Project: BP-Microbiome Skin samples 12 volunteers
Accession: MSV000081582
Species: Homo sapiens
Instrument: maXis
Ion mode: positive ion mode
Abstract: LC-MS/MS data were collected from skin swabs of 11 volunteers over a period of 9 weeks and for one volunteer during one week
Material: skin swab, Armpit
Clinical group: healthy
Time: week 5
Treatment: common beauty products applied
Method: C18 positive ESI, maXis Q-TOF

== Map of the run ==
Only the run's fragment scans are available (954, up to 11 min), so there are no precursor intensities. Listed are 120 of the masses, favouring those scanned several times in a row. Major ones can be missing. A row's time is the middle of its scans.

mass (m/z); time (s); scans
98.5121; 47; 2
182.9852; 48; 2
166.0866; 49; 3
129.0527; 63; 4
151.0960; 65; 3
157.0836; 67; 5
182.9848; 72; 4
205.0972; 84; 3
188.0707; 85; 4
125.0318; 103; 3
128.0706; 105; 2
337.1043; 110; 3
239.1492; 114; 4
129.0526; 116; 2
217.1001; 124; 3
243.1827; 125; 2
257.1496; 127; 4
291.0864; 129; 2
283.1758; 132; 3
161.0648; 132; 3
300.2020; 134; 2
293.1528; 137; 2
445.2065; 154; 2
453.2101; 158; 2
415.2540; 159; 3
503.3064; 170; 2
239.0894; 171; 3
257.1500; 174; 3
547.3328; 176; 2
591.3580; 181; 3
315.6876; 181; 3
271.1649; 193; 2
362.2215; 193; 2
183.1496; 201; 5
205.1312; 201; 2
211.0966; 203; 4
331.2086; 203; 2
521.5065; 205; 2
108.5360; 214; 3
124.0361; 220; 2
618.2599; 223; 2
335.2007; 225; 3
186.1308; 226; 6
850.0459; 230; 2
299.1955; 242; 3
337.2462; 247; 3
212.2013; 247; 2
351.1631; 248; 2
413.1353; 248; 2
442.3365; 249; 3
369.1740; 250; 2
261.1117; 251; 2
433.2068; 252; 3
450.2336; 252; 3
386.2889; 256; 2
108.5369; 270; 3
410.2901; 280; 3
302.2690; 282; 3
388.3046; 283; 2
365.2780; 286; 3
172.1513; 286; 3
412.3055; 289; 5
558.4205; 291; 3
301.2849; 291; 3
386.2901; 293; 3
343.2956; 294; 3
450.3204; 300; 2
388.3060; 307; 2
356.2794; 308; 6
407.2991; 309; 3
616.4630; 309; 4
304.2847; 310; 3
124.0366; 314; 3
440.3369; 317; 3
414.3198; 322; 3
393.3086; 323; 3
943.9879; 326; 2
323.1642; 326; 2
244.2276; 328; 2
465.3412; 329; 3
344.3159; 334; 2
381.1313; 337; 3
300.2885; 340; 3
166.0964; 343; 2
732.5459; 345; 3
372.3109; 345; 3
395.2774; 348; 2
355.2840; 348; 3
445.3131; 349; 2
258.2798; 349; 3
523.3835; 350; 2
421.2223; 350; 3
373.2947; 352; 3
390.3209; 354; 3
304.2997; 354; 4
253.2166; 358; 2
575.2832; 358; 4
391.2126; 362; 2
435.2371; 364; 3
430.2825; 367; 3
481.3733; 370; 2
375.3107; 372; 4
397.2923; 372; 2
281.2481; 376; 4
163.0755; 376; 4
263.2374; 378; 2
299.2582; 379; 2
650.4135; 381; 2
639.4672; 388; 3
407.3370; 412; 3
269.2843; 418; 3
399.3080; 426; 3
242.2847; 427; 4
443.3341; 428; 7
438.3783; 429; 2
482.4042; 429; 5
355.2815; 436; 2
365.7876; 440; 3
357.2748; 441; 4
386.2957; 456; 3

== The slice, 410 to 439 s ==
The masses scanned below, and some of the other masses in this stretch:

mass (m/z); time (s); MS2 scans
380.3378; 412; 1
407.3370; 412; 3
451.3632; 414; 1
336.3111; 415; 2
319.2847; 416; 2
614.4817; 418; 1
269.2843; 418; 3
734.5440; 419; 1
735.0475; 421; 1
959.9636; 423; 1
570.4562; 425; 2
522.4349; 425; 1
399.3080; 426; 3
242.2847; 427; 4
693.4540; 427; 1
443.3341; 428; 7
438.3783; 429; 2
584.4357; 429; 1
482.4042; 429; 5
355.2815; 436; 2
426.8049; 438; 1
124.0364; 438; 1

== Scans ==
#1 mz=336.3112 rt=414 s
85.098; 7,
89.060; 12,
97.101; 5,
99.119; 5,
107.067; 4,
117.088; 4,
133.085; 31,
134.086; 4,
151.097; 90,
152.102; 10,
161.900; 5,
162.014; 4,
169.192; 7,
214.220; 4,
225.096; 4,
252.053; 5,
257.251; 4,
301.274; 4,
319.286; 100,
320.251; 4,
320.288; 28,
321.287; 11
[M+NH4]+ of C18H38O4; a weak lead is Triethylene Glycol Monododecyl Ether, CCCCCCCCCCCCOCCOCCOCCO or something close to it. A better scan would help confirm this.
Annotated peaks: 319.286: C18H39O4+ (loss of NH3); 301.274: C18H37O3+ (loss of H2O + NH3); 151.097: C6H15O4+; 97.101: C7H13+

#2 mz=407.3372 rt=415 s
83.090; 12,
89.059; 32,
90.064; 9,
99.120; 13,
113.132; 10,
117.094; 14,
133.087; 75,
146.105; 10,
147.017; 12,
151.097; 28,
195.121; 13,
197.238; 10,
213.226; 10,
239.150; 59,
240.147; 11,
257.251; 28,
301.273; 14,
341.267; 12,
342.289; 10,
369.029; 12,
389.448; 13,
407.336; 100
[M+H]+ of C22H46O6; a weak lead is Laureth-5, CCCCCCCCCCCCOCCOCCOCCOCCOCCO or something close to it.

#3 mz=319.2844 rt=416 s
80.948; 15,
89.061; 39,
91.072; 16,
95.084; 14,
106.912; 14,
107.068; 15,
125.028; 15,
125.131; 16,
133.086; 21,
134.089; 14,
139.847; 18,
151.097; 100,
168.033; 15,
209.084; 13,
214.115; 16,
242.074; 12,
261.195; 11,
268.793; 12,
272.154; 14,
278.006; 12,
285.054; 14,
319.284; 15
Appears at about the same time as scan 1, and together they fit one molecule, C18H38O4, as [M+NH4]+ there and [M+H]+ here. So this ion is probably C18H39O4+.

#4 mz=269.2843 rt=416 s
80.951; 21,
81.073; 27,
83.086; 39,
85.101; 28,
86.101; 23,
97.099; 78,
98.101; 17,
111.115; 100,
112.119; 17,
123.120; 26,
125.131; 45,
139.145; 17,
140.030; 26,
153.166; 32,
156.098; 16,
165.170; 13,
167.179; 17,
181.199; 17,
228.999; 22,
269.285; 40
Likely formula C18H36O ([M+H]+, ion C18H37O+). Some main peaks are unassigned, so the spectrum may be mixed.

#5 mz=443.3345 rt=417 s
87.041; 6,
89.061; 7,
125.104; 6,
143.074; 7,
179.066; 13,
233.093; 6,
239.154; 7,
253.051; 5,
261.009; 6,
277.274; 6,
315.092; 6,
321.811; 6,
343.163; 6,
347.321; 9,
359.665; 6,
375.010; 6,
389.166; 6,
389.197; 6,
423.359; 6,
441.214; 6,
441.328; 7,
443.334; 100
Composition C23H48NaO6+; not identified further. This ion alone may not settle the call.

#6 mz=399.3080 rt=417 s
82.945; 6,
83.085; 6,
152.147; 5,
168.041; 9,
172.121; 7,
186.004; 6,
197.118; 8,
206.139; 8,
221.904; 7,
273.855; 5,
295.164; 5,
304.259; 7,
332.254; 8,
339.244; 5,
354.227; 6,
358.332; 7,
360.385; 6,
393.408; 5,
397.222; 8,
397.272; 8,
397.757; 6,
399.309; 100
Composition C21H44NaO5+; not identified further. This ion alone may not settle the call.

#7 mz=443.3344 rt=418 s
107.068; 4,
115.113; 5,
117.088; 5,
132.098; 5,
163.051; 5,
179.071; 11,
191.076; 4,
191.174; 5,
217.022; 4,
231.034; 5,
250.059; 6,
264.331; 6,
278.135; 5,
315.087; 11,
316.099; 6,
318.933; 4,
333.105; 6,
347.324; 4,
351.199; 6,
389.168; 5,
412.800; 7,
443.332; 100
Composition C23H48NaO6+; not identified further. This ion alone may not settle the call.

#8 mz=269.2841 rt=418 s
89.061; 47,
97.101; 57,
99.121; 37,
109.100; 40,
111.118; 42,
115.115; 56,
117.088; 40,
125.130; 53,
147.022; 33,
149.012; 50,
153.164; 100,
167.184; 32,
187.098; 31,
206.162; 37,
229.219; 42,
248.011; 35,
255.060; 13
Composition C18H37O+; not identified further. Some main peaks are unassigned, so the spectrum may be mixed.

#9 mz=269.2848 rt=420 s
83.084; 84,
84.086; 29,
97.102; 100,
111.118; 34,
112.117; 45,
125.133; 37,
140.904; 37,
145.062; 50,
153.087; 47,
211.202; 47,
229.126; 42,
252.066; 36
A weak lead: FOH 18:1, C18H36O, [M+H]+.

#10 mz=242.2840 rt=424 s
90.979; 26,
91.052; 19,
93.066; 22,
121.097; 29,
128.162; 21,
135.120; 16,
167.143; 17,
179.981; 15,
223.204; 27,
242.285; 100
Best ion formula, uncertain: C16H36N+. Some main peaks are unassigned, so the spectrum may be mixed.

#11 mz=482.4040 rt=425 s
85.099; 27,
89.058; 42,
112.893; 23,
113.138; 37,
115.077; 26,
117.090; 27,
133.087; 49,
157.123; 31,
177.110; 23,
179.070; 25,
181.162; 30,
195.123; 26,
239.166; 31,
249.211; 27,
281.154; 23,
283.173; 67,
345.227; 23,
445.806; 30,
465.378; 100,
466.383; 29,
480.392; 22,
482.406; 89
Best ion formula, uncertain: C25H56NO7+. A better scan would help confirm this.

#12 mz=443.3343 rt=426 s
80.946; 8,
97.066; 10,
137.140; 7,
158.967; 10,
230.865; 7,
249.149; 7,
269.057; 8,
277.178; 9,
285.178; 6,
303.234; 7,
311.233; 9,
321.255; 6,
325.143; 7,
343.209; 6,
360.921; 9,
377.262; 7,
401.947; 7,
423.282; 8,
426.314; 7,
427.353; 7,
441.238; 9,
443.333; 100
Composition C23H48NaO6+; not identified further. This ion alone may not settle the call.

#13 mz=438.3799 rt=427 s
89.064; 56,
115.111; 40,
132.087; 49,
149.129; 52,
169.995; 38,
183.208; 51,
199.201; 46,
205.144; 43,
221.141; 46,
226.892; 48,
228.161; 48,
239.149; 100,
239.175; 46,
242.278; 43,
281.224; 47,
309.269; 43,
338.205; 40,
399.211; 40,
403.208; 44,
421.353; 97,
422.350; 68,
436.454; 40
Composition C23H52NO6+; not identified further. A better scan would help confirm this. Some main peaks are unassigned, so the spectrum may be mixed.

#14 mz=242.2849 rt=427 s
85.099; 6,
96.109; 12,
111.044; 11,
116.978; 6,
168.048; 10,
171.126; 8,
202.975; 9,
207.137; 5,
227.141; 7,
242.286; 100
Best ion formula, uncertain: C16H36N+.

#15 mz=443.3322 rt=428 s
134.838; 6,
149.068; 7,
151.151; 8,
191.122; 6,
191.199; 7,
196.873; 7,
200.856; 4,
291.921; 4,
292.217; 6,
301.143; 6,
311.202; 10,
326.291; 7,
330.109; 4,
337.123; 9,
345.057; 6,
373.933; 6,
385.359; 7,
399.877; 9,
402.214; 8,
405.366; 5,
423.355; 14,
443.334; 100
Best ion formula, uncertain: C23H48NaO6+. This ion alone may not settle the call.

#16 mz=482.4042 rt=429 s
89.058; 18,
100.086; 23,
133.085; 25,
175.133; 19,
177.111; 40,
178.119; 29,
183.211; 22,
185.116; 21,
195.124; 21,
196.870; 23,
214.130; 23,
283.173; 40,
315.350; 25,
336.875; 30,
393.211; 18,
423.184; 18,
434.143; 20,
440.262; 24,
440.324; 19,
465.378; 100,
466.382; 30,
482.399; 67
Mass differences fit NH3 to 465.378. Low-mass fragments fit 100.086 C4H10N3+.

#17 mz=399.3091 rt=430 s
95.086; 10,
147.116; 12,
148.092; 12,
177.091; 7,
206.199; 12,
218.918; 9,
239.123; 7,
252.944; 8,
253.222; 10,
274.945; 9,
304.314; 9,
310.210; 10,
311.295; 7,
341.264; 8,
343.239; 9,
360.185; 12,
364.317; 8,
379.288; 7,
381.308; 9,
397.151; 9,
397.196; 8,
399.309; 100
Composition C21H44NaO5+; not identified further. This ion alone may not settle the call.

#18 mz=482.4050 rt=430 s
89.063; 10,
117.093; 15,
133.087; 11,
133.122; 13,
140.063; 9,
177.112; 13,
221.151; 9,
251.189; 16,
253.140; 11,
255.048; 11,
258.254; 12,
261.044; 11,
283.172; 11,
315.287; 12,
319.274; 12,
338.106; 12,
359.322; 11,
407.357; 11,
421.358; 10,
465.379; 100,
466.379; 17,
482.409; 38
Likely formula C25H52O7 ([M+NH4]+, ion C25H56NO7+). A better scan would help confirm this.
Ranked candidates for C25H52O7 [M+NH4]+: CCCCCCCCCCCCCOCCOCCOCCOCCOCCOCCO, p=0.27; CC(C)CCCCCCCCCCOCCOCCOCCOCCOCCOCCO, p=0.12; other, p=0.61
Annotated peaks: 482.409: C25H56NO7+ (precursor); 465.379: C25H53O7+ (loss of NH3); 133.122: C7H17O2+

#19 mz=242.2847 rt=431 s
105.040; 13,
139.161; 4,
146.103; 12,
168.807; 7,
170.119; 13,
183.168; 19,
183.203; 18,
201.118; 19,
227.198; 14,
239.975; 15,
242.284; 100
Best ion formula, uncertain: C16H36N+.

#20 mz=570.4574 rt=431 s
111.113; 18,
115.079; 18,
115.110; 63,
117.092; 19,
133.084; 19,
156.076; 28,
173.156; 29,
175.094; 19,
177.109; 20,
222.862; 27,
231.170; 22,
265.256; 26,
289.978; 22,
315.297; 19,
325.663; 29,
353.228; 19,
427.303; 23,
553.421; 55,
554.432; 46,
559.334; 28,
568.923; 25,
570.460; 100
Composition C29H64NO9+; not identified further. A better scan would help confirm this. Some main peaks are unassigned, so the spectrum may be mixed.

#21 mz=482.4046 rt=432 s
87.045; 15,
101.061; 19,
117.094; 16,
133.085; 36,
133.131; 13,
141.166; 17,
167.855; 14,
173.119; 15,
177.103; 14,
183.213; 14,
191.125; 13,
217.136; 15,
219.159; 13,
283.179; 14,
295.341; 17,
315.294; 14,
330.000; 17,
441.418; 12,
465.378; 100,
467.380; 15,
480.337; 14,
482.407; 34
Composition C25H56NO7+; not identified further. A better scan would help confirm this. Some main peaks are unassigned, so the spectrum may be mixed.

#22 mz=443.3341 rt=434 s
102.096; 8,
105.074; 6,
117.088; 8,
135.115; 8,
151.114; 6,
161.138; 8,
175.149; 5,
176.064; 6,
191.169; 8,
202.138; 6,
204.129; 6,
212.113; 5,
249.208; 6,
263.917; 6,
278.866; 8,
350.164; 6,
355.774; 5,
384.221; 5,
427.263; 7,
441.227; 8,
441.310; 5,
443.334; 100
Best ion formula, uncertain: C23H48NaO6+. This ion alone may not settle the call.

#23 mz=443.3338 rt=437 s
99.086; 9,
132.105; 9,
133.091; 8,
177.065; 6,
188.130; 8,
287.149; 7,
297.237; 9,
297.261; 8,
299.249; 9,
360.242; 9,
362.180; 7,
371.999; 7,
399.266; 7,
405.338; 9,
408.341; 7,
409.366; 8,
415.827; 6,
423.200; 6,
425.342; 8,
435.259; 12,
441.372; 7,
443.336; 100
Composition C23H48NaO6+; not identified further. This ion alone may not settle the call.

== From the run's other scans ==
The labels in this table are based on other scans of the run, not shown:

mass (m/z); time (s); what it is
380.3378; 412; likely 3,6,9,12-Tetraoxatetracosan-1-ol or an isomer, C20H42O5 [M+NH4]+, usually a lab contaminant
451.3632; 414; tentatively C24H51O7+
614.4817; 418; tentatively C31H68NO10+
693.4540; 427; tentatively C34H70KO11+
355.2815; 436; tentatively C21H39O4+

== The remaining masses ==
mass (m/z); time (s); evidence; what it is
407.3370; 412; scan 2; tentatively Laureth-5 or an isomer, C22H46O6 [M+H]+, usually a lab contaminant
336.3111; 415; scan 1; tentatively Triethylene Glycol Monododecyl Ether or an isomer, C18H38O4 [M+NH4]+, usually a lab contaminant
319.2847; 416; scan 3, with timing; probably [M+H]+ of the molecule that gives 336.3111 (tentatively Triethylene Glycol Monododecyl Ether or an isomer), usually a lab contaminant
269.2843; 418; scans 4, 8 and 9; tentatively FOH 18:1, C18H36O [M+H]+
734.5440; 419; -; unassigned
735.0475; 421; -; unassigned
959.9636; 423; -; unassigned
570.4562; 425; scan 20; probably C29H64NO9+ (the spectrum may be mixed)
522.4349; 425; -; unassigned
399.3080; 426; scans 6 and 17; probably C21H44NaO5+
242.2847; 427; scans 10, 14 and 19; tentatively C16H36N+ (the spectrum may be mixed)
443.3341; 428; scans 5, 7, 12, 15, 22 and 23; probably C23H48NaO6+
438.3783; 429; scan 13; probably C23H52NO6+ (the spectrum may be mixed)
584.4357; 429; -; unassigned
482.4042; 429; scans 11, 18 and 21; probably C25H52O7 [M+NH4]+
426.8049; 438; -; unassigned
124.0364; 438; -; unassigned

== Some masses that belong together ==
- At 415 s, 2 masses probably come from one molecule, tentatively Triethylene Glycol Monododecyl Ether or an isomer (C18H38O4), usually a lab contaminant: 336.3111 [M+NH4]+ and 319.2847 [M+H]+.